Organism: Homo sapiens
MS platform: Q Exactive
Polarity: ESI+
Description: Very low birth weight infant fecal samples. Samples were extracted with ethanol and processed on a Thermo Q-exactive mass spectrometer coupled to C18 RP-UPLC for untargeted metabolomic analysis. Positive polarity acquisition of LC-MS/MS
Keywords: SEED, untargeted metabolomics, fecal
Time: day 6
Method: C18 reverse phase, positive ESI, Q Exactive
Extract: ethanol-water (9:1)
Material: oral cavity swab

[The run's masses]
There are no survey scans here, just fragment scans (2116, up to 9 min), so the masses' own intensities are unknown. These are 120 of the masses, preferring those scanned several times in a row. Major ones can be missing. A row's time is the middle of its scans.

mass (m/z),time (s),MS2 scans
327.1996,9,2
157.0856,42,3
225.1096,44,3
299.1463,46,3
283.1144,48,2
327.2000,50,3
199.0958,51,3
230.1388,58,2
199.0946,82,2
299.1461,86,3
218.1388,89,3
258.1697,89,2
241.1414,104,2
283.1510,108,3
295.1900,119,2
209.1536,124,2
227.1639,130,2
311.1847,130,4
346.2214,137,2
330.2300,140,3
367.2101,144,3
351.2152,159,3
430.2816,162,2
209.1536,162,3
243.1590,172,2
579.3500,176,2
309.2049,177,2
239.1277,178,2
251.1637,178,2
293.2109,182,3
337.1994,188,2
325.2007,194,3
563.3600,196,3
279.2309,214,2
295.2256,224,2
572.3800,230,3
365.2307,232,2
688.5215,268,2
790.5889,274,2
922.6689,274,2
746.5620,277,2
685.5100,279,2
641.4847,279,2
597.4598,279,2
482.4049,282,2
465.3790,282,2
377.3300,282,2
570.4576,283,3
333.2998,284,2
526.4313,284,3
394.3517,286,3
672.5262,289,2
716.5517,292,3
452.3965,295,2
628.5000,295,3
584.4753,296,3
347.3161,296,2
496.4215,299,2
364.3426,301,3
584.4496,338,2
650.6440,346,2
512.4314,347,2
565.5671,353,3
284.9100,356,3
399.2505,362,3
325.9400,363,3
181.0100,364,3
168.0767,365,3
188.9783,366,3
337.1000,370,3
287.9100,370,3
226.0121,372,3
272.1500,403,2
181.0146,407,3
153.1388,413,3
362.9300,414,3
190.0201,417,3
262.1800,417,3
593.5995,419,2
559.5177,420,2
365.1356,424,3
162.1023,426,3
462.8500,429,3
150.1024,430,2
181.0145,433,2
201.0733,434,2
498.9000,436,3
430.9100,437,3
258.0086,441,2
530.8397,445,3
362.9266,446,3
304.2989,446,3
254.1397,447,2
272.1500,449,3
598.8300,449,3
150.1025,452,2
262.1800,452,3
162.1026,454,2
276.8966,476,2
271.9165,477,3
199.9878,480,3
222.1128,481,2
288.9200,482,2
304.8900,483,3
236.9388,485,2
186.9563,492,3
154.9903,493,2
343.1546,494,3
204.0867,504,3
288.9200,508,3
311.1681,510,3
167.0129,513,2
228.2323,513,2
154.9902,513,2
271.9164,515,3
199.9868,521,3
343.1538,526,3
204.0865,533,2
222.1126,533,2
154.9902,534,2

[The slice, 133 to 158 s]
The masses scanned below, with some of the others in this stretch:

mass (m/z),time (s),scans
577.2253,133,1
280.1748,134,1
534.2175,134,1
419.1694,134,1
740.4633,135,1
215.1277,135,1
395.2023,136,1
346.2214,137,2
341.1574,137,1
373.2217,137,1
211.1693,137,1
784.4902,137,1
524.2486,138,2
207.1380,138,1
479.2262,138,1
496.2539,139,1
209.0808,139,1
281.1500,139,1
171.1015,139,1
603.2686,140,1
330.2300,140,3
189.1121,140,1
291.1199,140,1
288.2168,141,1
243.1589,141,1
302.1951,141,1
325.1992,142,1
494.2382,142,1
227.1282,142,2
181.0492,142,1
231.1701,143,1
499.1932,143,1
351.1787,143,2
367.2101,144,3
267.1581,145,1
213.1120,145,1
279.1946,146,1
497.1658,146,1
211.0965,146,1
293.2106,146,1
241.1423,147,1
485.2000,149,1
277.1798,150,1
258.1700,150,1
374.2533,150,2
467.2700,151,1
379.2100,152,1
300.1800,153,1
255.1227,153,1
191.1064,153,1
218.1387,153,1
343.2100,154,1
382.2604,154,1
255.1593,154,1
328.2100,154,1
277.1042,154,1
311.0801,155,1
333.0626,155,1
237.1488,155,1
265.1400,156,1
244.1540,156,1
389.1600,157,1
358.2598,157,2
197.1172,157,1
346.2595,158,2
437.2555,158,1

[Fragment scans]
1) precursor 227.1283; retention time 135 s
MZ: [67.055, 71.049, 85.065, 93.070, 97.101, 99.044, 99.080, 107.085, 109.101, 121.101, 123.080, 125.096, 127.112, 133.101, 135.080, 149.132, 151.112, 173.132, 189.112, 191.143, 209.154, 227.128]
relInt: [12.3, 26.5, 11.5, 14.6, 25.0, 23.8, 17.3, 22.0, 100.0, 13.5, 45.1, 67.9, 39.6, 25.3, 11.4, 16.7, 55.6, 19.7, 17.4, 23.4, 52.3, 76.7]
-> Composition C12H19O4+; not identified further. May be an in-source fragment. Confidence 1.00.
Annotated peaks:
  67.055 = C5H7+
  71.049 = C4H7O+
  85.065 = C5H9O+
  93.070 = C7H9+
  97.101 = C7H13+
  99.044 = C5H7O2+
  99.080 = C6H11O+
  107.085 = C8H11+
  109.101 = C8H13+
  121.101 = C9H13+
  125.096 = C8H13O+
  127.112 = C8H15O+
  133.101 = C10H13+
  135.080 = C9H11O+
  149.132 = C11H17+
  151.112 = C10H15O+
  189.112 = C9H17O4+
  227.128 = C12H19O4+ (precursor)

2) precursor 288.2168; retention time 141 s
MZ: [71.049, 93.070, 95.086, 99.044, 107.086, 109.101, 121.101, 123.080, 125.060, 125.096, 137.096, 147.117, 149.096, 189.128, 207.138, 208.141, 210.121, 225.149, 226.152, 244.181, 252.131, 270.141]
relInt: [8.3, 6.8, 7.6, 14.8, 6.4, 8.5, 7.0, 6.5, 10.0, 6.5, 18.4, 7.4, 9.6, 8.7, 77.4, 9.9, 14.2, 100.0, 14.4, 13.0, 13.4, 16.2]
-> Likely formula C15H26O4 ([M+NH4]+, ion C15H30NO4+). Confidence 0.80.
Annotated peaks:
  71.049 = C4H7O+
  93.070 = C7H9+
  95.086 = C7H11+
  99.044 = C5H7O2+
  107.086 = C8H11+
  109.101 = C8H13+
  121.101 = C9H13+
  125.060 = C7H9O2+
  125.096 = C8H13O+
  137.096 = C9H13O+
  147.117 = C11H15+
  149.096 = C10H13O+
  189.128 = C13H17O+
  207.138 = C13H19O2+
  225.149 = C13H21O3+

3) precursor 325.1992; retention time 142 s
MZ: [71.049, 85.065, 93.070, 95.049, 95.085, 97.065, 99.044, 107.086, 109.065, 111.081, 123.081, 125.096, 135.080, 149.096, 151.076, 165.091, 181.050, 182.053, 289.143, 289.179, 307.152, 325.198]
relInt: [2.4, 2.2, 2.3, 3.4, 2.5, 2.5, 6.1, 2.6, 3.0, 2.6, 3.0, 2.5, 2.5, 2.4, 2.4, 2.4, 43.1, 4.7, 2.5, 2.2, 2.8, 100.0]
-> Ranked ion formulas (unconfirmed): C18H29O5+, score 0.73. If C18H29O5+: fragment formulas: 289.179 C18H25O3+, 181.050 C9H9O4+, 165.091 C10H13O2+, 151.076 C9H11O2+, 149.096 C10H13O+, 135.080 C9H11O+, 125.096 C8H13O+, 111.081 C7H11O+, 109.065 C7H9O+, 107.086 C8H11+, 99.044 C5H7O2+, 97.065 C6H9O+, 95.085 C7H11+, 95.049 C6H7O+, 93.070 C7H9+, 85.065 C5H9O+, 71.049 C4H7O+.

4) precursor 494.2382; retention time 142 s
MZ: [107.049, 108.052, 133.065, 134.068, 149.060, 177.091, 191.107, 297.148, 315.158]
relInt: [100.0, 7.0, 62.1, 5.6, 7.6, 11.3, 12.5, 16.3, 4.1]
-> [M+NH4]+ of 1,7-bis(4-hydroxyphenyl)-5-[(2R,3R,4S,5S,6R)-3,4,5-trihydroxy-6-(hydroxymethyl)oxan-2-yl]oxyheptan-3-one (C25H32O9); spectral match. O=C(CCc1ccc(O)cc1)CC(CCc1ccc(O)cc1)OC1OC(CO)C(O)C(O)C1O A positional isomer or stereoisomer could give the same spectrum. (Diarylheptanoids).
Annotated peaks:
  107.049 = C7H7O+
  133.065 = C9H9O+
  149.060 = C9H9O2+
  177.091 = C11H13O2+
  191.107 = C12H15O2+
  297.148 = C19H21O3+
  315.158 = C19H23O4+

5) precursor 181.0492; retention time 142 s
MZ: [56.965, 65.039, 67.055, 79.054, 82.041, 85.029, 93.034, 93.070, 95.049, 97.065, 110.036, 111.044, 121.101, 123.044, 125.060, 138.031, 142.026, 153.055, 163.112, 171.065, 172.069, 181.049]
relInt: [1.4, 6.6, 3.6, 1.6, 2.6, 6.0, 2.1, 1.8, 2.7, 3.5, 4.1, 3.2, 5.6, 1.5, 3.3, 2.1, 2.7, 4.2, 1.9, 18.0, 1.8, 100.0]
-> [M+H-H2O]+ of C9H10O5; best candidate, uncertain: Syringic acid, COc1cc(C(=O)O)cc(OC)c1O. Confidence 0.56.
Possible structures for C9H10O5 [M+H-H2O]+ (probability):
  Syringic acid, COc1cc(C(=O)O)cc(OC)c1O (0.56)
  3-Hydroxy-4,5-dimethoxybenzoic acid, COc1cc(C(=O)O)cc(O)c1OC (0.05)
  none of these (0.39)
Annotated peaks:
  65.039 = C5H5+
  67.055 = C5H7+
  79.054 = C6H7+
  85.029 = C4H5O2+
  93.034 = C6H5O+
  93.070 = C7H9+
  95.049 = C6H7O+
  97.065 = C6H9O+
  110.036 = C6H6O2+•
  111.044 = C6H7O2+
  123.044 = C7H7O2+
  125.060 = C7H9O2+
  138.031 = C7H6O3+•
  142.026 = C6H6O4+•
  153.055 = C8H9O3+
  181.049 = C9H9O4+ (precursor)

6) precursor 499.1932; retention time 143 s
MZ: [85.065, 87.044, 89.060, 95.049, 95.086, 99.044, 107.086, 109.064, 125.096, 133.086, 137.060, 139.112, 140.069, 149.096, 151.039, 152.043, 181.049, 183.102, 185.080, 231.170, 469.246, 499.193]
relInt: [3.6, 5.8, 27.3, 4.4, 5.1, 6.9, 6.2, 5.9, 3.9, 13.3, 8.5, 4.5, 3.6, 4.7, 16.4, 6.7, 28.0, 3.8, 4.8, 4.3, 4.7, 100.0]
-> Elutes with scan 4, and together they fit one molecule, C25H32O9, as [M+NH4]+ there and [M+Na]+ here. That would make the ion C25H32NaO9+.
Annotated peaks:
  85.065 = C5H9O+
  87.044 = C4H7O2+
  89.060 = C4H9O2+
  95.049 = C6H7O+
  95.086 = C7H11+
  99.044 = C5H7O2+
  107.086 = C8H11+
  109.064 = C7H9O+
  125.096 = C8H13O+
  133.086 = C6H13O3+
  137.060 = C8H9O2+
  139.112 = C9H15O+
  149.096 = C10H13O+
  151.039 = C8H7O3+
  181.049 = C9H9O4+
  183.102 = C10H15O3+
  185.080 = C9H13O4+
  499.193 = C25H32NaO9+ (precursor)

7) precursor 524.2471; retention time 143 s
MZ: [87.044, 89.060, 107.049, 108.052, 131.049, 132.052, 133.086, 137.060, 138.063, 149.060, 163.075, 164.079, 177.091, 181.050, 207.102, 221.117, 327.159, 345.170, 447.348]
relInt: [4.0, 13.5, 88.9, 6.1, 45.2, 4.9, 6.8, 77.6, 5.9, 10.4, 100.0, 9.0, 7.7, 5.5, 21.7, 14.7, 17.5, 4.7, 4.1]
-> Likely formula C26H34O10 ([M+NH4]+, ion C26H38NO10+). Confidence 0.99.
Annotated peaks:
  87.044 = C4H7O2+
  89.060 = C4H9O2+
  107.049 = C7H7O+
  131.049 = C9H7O+
  133.086 = C6H13O3+
  137.060 = C8H9O2+
  149.060 = C9H9O2+
  163.075 = C10H11O2+
  177.091 = C11H13O2+
  181.050 = C9H9O4+
  207.102 = C12H15O3+
  221.117 = C13H17O3+
  327.159 = C20H23O4+
  345.170 = C20H25O5+

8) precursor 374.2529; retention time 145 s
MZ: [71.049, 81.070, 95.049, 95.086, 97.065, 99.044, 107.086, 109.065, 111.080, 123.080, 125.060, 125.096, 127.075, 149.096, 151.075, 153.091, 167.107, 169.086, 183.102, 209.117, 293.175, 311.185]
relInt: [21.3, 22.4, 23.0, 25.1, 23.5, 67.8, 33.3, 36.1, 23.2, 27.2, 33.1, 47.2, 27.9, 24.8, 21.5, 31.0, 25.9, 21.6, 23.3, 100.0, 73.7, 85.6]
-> Likely formula C19H32O6 ([M+NH4]+, ion C19H36NO6+). A better scan would help confirm this. Confidence 0.74.
Annotated peaks:
  71.049 = C4H7O+
  81.070 = C6H9+
  95.049 = C6H7O+
  95.086 = C7H11+
  97.065 = C6H9O+
  99.044 = C5H7O2+
  107.086 = C8H11+
  109.065 = C7H9O+
  111.080 = C7H11O+
  125.060 = C7H9O2+
  125.096 = C8H13O+
  127.075 = C7H11O2+
  149.096 = C10H13O+
  151.075 = C9H11O2+
  153.091 = C9H13O2+
  167.107 = C10H15O2+
  169.086 = C9H13O3+
  183.102 = C10H15O3+
  293.175 = C17H25O4+
  311.185 = C17H27O5+

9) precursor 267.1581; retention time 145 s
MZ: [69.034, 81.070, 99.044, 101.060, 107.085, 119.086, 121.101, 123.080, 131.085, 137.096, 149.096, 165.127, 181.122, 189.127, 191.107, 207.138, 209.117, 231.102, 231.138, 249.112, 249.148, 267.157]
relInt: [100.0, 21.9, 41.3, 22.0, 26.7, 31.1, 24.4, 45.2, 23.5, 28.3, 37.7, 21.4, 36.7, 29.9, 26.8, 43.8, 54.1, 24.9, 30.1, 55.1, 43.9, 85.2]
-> Losses from the precursor: H2O to 249.148, 2 H2O to 231.138, C2H4O2 to 207.138, C6H10O4 to 121.101. By mass alone: 131.085 C10H11+, 121.101 C9H13+, 119.086 C9H11+, 107.085 C8H11+, 81.070 C6H9+, 69.034 C4H5O+.

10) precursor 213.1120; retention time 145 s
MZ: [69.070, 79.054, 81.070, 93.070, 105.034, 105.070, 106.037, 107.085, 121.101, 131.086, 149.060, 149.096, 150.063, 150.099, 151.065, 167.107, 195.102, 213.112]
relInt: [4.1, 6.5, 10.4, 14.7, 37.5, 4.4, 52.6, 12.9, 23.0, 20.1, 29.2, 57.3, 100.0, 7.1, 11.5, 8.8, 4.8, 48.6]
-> Likely formula C11H16O4 ([M+H]+, ion C11H17O4+). Confidence 0.82.
Annotated peaks:
  69.070 = C5H9+
  79.054 = C6H7+
  81.070 = C6H9+
  93.070 = C7H9+
  105.034 = C7H5O+
  105.070 = C8H9+
  107.085 = C8H11+
  121.101 = C9H13+
  131.086 = C10H11+
  149.060 = C9H9O2+
  149.096 = C10H13O+
  167.107 = C10H15O2+
  195.102 = C11H15O3+
  213.112 = C11H17O4+ (precursor)

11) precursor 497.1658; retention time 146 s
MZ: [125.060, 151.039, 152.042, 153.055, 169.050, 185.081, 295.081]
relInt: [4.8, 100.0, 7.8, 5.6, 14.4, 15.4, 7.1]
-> [M+H]+ of C23H28O12; a weak lead is COc1cc(C(=O)OCC2OC(Oc3cc(OC)c(OC)c(OC)c3)C(O)C(O)C2O)ccc1O or something close to it. Confidence 0.53. Likely class: Tannins.
Annotated peaks:
  125.060 = C7H9O2+
  151.039 = C8H7O3+
  153.055 = C8H9O3+
  169.050 = C8H9O4+
  185.081 = C9H13O4+
  295.081 = C14H15O7+

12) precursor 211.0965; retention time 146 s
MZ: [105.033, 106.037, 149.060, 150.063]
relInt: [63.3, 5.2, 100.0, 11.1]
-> [M+H]+ of C11H14O4; a weak lead is 2-(2-Hydroxyethoxy)ethyl benzoate, O=C(OCCOCCO)c1ccccc1 or something close to it. Confidence 0.52. Likely class: Benzene and substituted derivatives.
Possible structures for C11H14O4 [M+H]+ (probability):
  2-(2-Hydroxyethoxy)ethyl benzoate, O=C(OCCOCCO)c1ccccc1 (0.44)
  none of these (0.56)
Annotated peaks:
  105.033 = C7H5O+
  149.060 = C9H9O2+

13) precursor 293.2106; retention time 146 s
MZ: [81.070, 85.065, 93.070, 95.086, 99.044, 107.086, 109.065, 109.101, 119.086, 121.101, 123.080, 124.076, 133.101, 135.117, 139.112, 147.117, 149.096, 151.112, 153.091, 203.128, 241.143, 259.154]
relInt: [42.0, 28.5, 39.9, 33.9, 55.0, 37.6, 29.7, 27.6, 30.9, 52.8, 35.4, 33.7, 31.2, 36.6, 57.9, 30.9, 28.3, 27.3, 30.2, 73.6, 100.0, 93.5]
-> Composition C18H29O3+; not identified further. Confidence 1.00.
Annotated peaks:
  81.070 = C6H9+
  85.065 = C5H9O+
  93.070 = C7H9+
  95.086 = C7H11+
  99.044 = C5H7O2+
  107.086 = C8H11+
  109.065 = C7H9O+
  109.101 = C8H13+
  119.086 = C9H11+
  121.101 = C9H13+
  133.101 = C10H13+
  135.117 = C10H15+
  139.112 = C9H15O+
  147.117 = C11H15+
  149.096 = C10H13O+
  151.112 = C10H15O+
  153.091 = C9H13O2+

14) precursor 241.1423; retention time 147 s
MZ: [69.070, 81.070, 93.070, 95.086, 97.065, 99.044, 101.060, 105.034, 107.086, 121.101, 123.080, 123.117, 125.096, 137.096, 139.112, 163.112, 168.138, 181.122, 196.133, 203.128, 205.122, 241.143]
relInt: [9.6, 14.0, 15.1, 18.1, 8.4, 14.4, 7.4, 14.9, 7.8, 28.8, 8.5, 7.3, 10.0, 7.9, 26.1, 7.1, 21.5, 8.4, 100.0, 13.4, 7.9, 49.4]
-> Ion formula probably C13H21O4+. Confidence 0.87.
Possible structures for C13H20O4 [M+H]+ (probability):
  bis(prop-2-enyl) heptanedioate, C=CCOC(=O)CCCCCC(=O)OCC=C (0.04)
  C#CCOC(=O)CCCCCCCCC(=O)O (in silico) (0.03)
  9-acetyloxynona-2,7-dienyl acetate, CC(=O)OCC=CCCCC=CCOC(C)=O (0.03)
  none of these (0.90)
Annotated peaks:
  69.070 = C5H9+
  81.070 = C6H9+
  93.070 = C7H9+
  95.086 = C7H11+
  97.065 = C6H9O+
  99.044 = C5H7O2+
  101.060 = C5H9O2+
  105.034 = C7H5O+
  107.086 = C8H11+
  121.101 = C9H13+
  123.117 = C9H15+
  125.096 = C8H13O+
  137.096 = C9H13O+
  139.112 = C9H15O+
  163.112 = C11H15O+
  181.122 = C11H17O2+
  203.128 = C10H19O4+
  205.122 = C13H17O2+
  241.143 = C13H21O4+ (precursor)

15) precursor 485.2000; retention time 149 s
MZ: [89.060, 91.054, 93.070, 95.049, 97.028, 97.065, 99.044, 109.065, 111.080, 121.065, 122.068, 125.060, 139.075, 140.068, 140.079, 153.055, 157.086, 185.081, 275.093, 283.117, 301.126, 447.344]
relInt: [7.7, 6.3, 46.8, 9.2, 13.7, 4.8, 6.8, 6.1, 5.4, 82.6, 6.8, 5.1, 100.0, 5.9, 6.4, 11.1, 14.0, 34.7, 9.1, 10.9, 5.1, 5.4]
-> Ion formula probably C21H34NaO11+. A better scan would help confirm this. Confidence 0.74.
Annotated peaks:
  89.060 = C4H9O2+
  91.054 = C7H7+
  93.070 = C7H9+
  95.049 = C6H7O+
  97.028 = C5H5O2+
  97.065 = C6H9O+
  99.044 = C5H7O2+
  109.065 = C7H9O+
  111.080 = C7H11O+
  121.065 = C8H9O+
  125.060 = C7H9O2+
  139.075 = C8H11O2+
  153.055 = C8H9O3+
  157.086 = C8H13O3+
  185.081 = C9H13O4+

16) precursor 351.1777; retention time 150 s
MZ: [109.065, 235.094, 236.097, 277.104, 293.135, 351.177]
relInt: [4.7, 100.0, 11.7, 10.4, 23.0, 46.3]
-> Likely formula C17H28O6 ([M+Na]+, ion C17H28NaO6+). Confidence 0.89.
Annotated peaks:
  109.065 = C7H9O+
  235.094 = C11H16NaO4+
  277.104 = C13H18NaO5+
  293.135 = C14H22NaO5+
  351.177 = C17H28NaO6+ (precursor)

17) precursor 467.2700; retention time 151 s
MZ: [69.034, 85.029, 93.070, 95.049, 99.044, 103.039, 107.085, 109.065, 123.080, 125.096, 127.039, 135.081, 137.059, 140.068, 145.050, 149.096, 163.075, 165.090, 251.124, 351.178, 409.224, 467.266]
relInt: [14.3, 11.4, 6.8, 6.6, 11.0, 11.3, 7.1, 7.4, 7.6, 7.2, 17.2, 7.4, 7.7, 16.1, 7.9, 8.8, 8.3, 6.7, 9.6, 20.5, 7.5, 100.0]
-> By mass alone: 149.096 C10H13O+, 109.065 C7H9O+, 107.085 C8H11+, 103.039 C4H7O3+, 93.070 C7H9+, 85.029 C4H5O2+, 69.034 C4H5O+.

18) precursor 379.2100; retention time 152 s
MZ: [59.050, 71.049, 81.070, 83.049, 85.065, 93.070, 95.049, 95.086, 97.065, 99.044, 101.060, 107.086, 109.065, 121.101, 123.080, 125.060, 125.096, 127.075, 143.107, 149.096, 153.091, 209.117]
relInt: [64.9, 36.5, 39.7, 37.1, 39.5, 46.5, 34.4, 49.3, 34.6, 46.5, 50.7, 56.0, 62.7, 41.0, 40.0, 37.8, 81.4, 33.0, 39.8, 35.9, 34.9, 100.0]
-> Comes out with scan 8, and together they fit one molecule, C19H32O6, as [M+NH4]+ there and [M+Na]+ here. Without that clue: Ranked ion formulas (unconfirmed): C21H31O6+, score 0.51. The first would be C21H30O6 as [M+H]+. If C21H31O6+: fragment formulas: 209.117 C12H17O3+, 153.091 C9H13O2+, 149.096 C10H13O+, 143.107 C8H15O2+, 127.075 C7H11O2+, 125.096 C8H13O+, 125.060 C7H9O2+, 121.101 C9H13+, 109.065 C7H9O+, 107.086 C8H11+, 101.060 C5H9O2+, 99.044 C5H7O2+, 97.065 C6H9O+, 95.086 C7H11+, 95.049 C6H7O+, 93.070 C7H9+, 85.065 C5H9O+, 83.049 C5H7O+, 81.070 C6H9+, 71.049 C4H7O+, 59.050 C3H7O+.

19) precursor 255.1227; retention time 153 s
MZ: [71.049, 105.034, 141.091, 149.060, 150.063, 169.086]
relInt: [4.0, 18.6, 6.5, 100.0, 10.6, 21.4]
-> [M+H]+ of C13H18O5; best candidate, uncertain: 2-[2-(2-hydroxyethoxy)ethoxy]ethyl benzoate, O=C(OCCOCCOCCO)c1ccccc1. Confidence 0.62. Likely class: Benzene and substituted derivatives.
Possible structures for C13H18O5 [M+H]+ (probability):
  2-[2-(2-hydroxyethoxy)ethoxy]ethyl benzoate, O=C(OCCOCCOCCO)c1ccccc1 (0.62)
  none of these (0.38)
Annotated peaks:
  71.049 = C4H7O+
  105.034 = C7H5O+
  141.091 = C8H13O2+
  149.060 = C9H9O2+
  169.086 = C9H13O3+

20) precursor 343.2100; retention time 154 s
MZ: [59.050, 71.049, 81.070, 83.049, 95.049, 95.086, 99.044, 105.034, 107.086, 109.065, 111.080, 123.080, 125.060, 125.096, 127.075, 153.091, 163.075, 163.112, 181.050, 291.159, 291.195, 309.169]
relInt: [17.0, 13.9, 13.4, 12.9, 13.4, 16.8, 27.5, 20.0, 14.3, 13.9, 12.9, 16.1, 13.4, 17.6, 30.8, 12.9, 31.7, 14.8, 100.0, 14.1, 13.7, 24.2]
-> Likely formula C18H30O6 ([M+H]+, ion C18H31O6+). Confidence 0.80.
Annotated peaks:
  59.050 = C3H7O+
  71.049 = C4H7O+
  81.070 = C6H9+
  83.049 = C5H7O+
  95.049 = C6H7O+
  95.086 = C7H11+
  99.044 = C5H7O2+
  105.034 = C7H5O+
  107.086 = C8H11+
  109.065 = C7H9O+
  111.080 = C7H11O+
  125.060 = C7H9O2+
  125.096 = C8H13O+
  127.075 = C7H11O2+
  153.091 = C9H13O2+
  163.075 = C10H11O2+
  163.112 = C11H15O+
  181.050 = C9H9O4+
  291.159 = C17H23O4+
  309.169 = C17H25O5+

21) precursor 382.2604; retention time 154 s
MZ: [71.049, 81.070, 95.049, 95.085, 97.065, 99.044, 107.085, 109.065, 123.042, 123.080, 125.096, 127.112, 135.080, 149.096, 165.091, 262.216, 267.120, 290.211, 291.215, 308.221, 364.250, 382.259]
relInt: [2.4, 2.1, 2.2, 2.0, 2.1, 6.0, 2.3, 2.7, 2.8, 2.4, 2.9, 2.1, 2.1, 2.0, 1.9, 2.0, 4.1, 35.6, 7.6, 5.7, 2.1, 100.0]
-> Ion formula probably C21H36NO5+. Confidence 0.73.
Annotated peaks:
  71.049 = C4H7O+
  81.070 = C6H9+
  95.049 = C6H7O+
  95.085 = C7H11+
  97.065 = C6H9O+
  99.044 = C5H7O2+
  107.085 = C8H11+
  109.065 = C7H9O+
  125.096 = C8H13O+
  127.112 = C8H15O+
  135.080 = C9H11O+
  149.096 = C10H13O+
  165.091 = C10H13O2+
  262.216 = C17H28NO+
  290.211 = C18H28NO2+
  308.221 = C18H30NO3+
  364.250 = C21H34NO4+
  382.259 = C21H36NO5+ (precursor)

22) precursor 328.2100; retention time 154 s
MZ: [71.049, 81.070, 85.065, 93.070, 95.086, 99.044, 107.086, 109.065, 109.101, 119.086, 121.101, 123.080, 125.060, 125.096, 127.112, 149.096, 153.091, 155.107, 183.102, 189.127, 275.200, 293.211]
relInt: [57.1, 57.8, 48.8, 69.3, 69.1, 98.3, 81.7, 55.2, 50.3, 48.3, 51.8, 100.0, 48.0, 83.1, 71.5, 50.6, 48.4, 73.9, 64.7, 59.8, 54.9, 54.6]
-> Ion formula probably C17H30NO5+. A better scan would help confirm this. Confidence 0.84.
Annotated peaks:
  71.049 = C4H7O+
  81.070 = C6H9+
  85.065 = C5H9O+
  93.070 = C7H9+
  95.086 = C7H11+
  99.044 = C5H7O2+
  107.086 = C8H11+
  109.065 = C7H9O+
  109.101 = C8H13+
  119.086 = C9H11+
  121.101 = C9H13+
  125.060 = C7H9O2+
  125.096 = C8H13O+
  127.112 = C8H15O+
  149.096 = C10H13O+
  153.091 = C9H13O2+
  155.107 = C9H15O2+
  183.102 = C10H15O3+

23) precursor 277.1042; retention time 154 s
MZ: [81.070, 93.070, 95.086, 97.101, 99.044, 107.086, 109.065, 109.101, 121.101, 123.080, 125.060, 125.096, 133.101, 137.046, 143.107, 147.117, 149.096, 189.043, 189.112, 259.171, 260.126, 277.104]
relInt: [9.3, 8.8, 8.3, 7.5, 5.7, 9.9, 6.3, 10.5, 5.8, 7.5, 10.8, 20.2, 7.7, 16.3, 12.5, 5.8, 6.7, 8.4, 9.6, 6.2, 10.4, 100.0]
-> Comes out with scan 19, and the two masses fit one molecule, C13H18O5, as [M+H]+ there and [M+Na]+ here. That would make the ion C13H18NaO5+.
Annotated peaks:
  81.070 = C6H9+
  93.070 = C7H9+
  95.086 = C7H11+
  97.101 = C7H13+
  99.044 = C5H7O2+
  107.086 = C8H11+
  109.065 = C7H9O+
  109.101 = C8H13+
  121.101 = C9H13+
  125.060 = C7H9O2+
  125.096 = C8H13O+
  133.101 = C10H13+
  143.107 = C8H15O2+
  147.117 = C11H15+
  149.096 = C10H13O+
  189.112 = C9H17O4+
  277.104 = C13H18NaO5+ (precursor)

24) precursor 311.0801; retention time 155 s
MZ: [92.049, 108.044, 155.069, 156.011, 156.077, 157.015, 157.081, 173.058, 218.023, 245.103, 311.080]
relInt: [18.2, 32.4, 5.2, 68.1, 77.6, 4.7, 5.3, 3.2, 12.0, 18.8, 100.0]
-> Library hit: Sulfadimethoxine; C12H14N4O4S; [M+H]+; COc1cc(NS(=O)(=O)c2ccc(N)cc2)nc(OC)n1. The spectrum does not separate it from Sulfadoxine (COc1ncnc(NS(=O)(=O)c2ccc(N)cc2)c1OC). Compound class: Benzenoids > Benzene and substituted derivatives.
Annotated peaks:
  92.049 = C6H6N+
  108.044 = C6H6NO+
  156.011 = C6H6NO2S+
  156.077 = C6H10N3O2+
  218.023 = C6H8N3O4S+
  245.103 = C12H13N4O2+
  311.080 = C12H15N4O4S+ (precursor)

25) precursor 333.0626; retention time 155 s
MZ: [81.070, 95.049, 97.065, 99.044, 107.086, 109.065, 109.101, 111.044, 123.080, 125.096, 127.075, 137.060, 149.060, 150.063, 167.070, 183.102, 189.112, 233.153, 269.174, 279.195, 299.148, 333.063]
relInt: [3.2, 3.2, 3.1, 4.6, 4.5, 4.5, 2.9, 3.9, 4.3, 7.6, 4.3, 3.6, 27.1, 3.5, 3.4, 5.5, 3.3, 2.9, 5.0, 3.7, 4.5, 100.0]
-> Comes out with scan 24, and together they fit one molecule, C12H14N4O4S, as [M+H]+ there and [M+Na]+ here. Likely Sulfadimethoxine, COc1cc(NS(=O)(=O)c2ccc(N)cc2)nc(OC)n1 or a close isomer (C12H14N4O4S, [M+Na]+). This ion alone may not settle the call. Confidence 0.70.
Annotated peaks:
  81.070 = C6H9+
  95.049 = C6H7O+
  97.065 = C6H9O+
  99.044 = C5H7O2+
  107.086 = C8H11+
  109.065 = C7H9O+
  109.101 = C8H13+
  111.044 = C6H7O2+
  125.096 = C8H13O+
  127.075 = C7H11O2+
  137.060 = C8H9O2+
  149.060 = C9H9O2+
  167.070 = C9H11O3+
  183.102 = C11H14NNa+•
  333.063 = C12H14N4NaO4S+ (precursor)

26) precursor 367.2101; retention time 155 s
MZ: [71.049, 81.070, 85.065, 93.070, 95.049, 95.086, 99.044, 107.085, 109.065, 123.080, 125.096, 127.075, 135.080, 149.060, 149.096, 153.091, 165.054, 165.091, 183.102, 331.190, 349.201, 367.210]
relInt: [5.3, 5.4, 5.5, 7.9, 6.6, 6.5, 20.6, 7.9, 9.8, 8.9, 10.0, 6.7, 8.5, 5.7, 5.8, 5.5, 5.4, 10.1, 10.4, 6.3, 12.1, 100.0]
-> Composition C20H31O6+; not identified further. Confidence 0.97.
Annotated peaks:
  71.049 = C4H7O+
  81.070 = C6H9+
  85.065 = C5H9O+
  93.070 = C7H9+
  95.049 = C6H7O+
  95.086 = C7H11+
  99.044 = C5H7O2+
  107.085 = C8H11+
  109.065 = C7H9O+
  125.096 = C8H13O+
  127.075 = C7H11O2+
  135.080 = C9H11O+
  149.060 = C9H9O2+
  149.096 = C10H13O+
  153.091 = C9H13O2+
  165.054 = C9H9O3+
  165.091 = C10H13O2+
  183.102 = C10H15O3+
  331.190 = C20H27O4+
  349.201 = C20H29O5+
  367.210 = C20H31O6+ (precursor)

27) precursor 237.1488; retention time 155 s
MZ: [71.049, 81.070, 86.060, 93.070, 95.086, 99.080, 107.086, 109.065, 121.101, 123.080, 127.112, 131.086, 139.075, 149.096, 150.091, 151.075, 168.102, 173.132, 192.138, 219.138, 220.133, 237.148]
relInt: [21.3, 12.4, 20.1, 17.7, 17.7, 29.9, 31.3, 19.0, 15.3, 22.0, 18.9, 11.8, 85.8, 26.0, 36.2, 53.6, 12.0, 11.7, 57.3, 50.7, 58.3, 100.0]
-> Likely formula C14H20O3 ([M+H]+, ion C14H21O3+). Confidence 0.86.
Annotated peaks:
  71.049 = C4H7O+
  81.070 = C6H9+
  93.070 = C7H9+
  95.086 = C7H11+
  99.080 = C6H11O+
  107.086 = C8H11+
  109.065 = C7H9O+
  121.101 = C9H13+
  127.112 = C8H15O+
  131.086 = C10H11+
  139.075 = C8H11O2+
  149.096 = C10H13O+
  151.075 = C9H11O2+
  173.132 = C13H17+
  219.138 = C14H19O2+
  237.148 = C14H21O3+ (precursor)

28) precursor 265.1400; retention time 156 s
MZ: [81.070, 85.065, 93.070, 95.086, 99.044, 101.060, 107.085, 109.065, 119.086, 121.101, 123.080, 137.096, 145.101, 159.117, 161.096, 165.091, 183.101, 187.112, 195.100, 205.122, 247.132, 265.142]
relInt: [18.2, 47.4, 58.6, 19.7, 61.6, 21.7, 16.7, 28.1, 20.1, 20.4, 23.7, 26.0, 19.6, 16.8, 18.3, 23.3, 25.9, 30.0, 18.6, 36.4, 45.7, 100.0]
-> Ranked ion formulas (unconfirmed): C10H21N2O6+, score 0.20. By mass alone: 121.101 C9H13+, 107.085 C8H11+, 95.086 C7H11+, 93.070 C7H9+, 81.070 C6H9+.

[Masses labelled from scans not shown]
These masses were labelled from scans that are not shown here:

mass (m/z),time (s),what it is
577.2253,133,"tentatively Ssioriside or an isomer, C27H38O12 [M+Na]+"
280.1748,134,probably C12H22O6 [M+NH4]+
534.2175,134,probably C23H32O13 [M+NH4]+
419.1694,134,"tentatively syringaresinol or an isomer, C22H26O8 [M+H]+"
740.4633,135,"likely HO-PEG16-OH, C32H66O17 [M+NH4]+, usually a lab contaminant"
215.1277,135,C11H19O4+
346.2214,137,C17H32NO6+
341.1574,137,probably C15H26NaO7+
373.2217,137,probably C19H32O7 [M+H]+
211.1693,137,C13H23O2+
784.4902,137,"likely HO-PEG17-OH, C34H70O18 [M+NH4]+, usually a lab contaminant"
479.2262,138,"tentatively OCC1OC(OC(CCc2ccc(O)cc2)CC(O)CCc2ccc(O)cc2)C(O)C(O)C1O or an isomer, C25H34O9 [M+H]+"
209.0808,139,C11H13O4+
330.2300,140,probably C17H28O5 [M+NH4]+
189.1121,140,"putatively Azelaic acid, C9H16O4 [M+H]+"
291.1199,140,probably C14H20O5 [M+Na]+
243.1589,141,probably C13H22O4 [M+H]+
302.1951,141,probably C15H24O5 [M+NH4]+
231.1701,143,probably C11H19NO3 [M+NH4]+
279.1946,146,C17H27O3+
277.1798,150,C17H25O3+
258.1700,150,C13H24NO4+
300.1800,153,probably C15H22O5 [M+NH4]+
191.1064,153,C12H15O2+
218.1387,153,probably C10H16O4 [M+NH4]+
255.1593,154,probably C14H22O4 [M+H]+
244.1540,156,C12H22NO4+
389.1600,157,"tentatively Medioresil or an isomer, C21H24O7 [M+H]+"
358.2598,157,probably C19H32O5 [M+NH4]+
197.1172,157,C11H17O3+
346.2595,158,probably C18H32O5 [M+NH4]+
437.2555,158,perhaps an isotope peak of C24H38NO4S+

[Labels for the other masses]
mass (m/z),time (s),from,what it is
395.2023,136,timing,probably [M+Na]+ of the molecule that gives 373.2217 (C19H32O7)
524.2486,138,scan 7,probably C26H34O10 [M+NH4]+
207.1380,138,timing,probably [M+H-2H2O]+ of the molecule that gives 243.1589 (C13H22O4)
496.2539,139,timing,probably [M+NH4]+ of the molecule that gives 479.2262 (C25H34O9)
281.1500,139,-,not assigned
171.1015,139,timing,probably [M+H-H2O]+ of the molecule that gives 189.1121 (putatively Azelaic acid)
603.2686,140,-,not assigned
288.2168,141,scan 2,probably C15H26O4 [M+NH4]+
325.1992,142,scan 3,not assigned
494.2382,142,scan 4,"putatively 1,7-bis(4-hydroxyphenyl)-5-[(2R,3R,4S,5S,6R)-3,4,5-trihydroxy-6-(hydroxymethyl)oxan-2-yl]oxyheptan-3-one or an isomer, C25H32O9 [M+NH4]+"
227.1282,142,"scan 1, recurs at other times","C12H19O4+ (perhaps background, or a peak's tail)"
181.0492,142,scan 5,"tentatively Syringic acid, C9H10O5 [M+H-H2O]+"
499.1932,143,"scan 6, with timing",probably [M+Na]+ of the molecule that gives 494.2382 (C25H32O9)
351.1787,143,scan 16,probably C17H28O6 [M+Na]+
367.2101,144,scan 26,C20H31O6+
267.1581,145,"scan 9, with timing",probably [M+H-H2O]+ of the molecule that gives 302.1951 (C15H24O5)
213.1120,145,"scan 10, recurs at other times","probably C11H16O4 [M+H]+ (perhaps background, or a peak's tail)"
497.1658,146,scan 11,"tentatively COc1cc(C(=O)OCC2OC(Oc3cc(OC)c(OC)c(OC)c3)C(O)C(O)C2O)ccc1O or an isomer, C23H28O12 [M+H]+"
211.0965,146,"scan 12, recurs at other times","tentatively 2-(2-Hydroxyethoxy)ethyl benzoate or an isomer, C11H14O4 [M+H]+, usually a lab contaminant (perhaps background, or a peak's tail)"
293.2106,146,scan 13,C18H29O3+
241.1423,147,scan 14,tentatively C13H21O4+
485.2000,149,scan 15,tentatively C21H34NaO11+
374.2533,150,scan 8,probably C19H32O6 [M+NH4]+
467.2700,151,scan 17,not assigned
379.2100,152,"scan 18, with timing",probably [M+Na]+ of the molecule that gives 374.2533 (C19H32O6)
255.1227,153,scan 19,"tentatively 2-[2-(2-hydroxyethoxy)ethoxy]ethyl benzoate, C13H18O5 [M+H]+, usually a lab contaminant"
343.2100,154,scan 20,probably C18H30O6 [M+H]+
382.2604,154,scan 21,tentatively C21H36NO5+
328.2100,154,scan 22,tentatively C17H30NO5+
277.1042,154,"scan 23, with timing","probably [M+Na]+ of the molecule that gives 255.1227 (tentatively 2-[2-(2-hydroxyethoxy)ethoxy]ethyl benzoate), usually a lab contaminant"
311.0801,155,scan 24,"putatively Sulfadimethoxine or an isomer, C12H14N4O4S [M+H]+, often an added standard"
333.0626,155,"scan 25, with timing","probably [M+Na]+ of the molecule that gives 311.0801 (putatively Sulfadimethoxine or an isomer), often an added standard"
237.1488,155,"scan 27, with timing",probably [M+H-H2O]+ of the molecule that gives 255.1593 (C14H22O4)
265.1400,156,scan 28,not assigned

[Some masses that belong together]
- At 137 s, 2 masses probably come from one molecule, C19H32O7: 373.2217 [M+H]+ and 395.2023 [M+Na]+.
- At 138 s, 2 masses probably come from one molecule, tentatively OCC1OC(OC(CCc2ccc(O)cc2)CC(O)CCc2ccc(O)cc2)C(O)C(O)C1O or an isomer (C25H34O9): 479.2262 [M+H]+ and 496.2539 [M+NH4]+.
- At 140 s, 2 masses probably come from one molecule, putatively Azelaic acid (C9H16O4): 189.1121 [M+H]+ and 171.1015 [M+H-H2O]+.
- At 141 s, 2 masses probably come from one molecule, C13H22O4: 243.1589 [M+H]+ and 207.1380 [M+H-2H2O]+.
- At 141 s, 2 masses probably come from one molecule, C15H24O5: 302.1951 [M+NH4]+ and 267.1581 [M+H-H2O]+.
- At 142 s, 2 masses probably come from one molecule, putatively 1,7-bis(4-hydroxyphenyl)-5-[(2R,3R,4S,5S,6R)-3,4,5-trihydroxy-6-(hydroxymethyl)oxan-2-yl]oxyheptan-3-one or an isomer (C25H32O9): 494.2382 [M+NH4]+ and 499.1932 [M+Na]+.
- At 150 s, 2 masses probably come from one molecule, C19H32O6: 374.2533 [M+NH4]+ and 379.2100 [M+Na]+.
- At 153 s, 2 masses probably come from one molecule, tentatively 2-[2-(2-hydroxyethoxy)ethoxy]ethyl benzoate (C13H18O5), usually a lab contaminant: 255.1227 [M+H]+ and 277.1042 [M+Na]+.
- At 154 s, 2 masses probably come from one molecule, C14H22O4: 255.1593 [M+H]+ and 237.1488 [M+H-H2O]+.
- At 155 s, 2 masses probably come from one molecule, putatively Sulfadimethoxine or an isomer (C12H14N4O4S), often an added standard: 311.0801 [M+H]+ and 333.0626 [M+Na]+.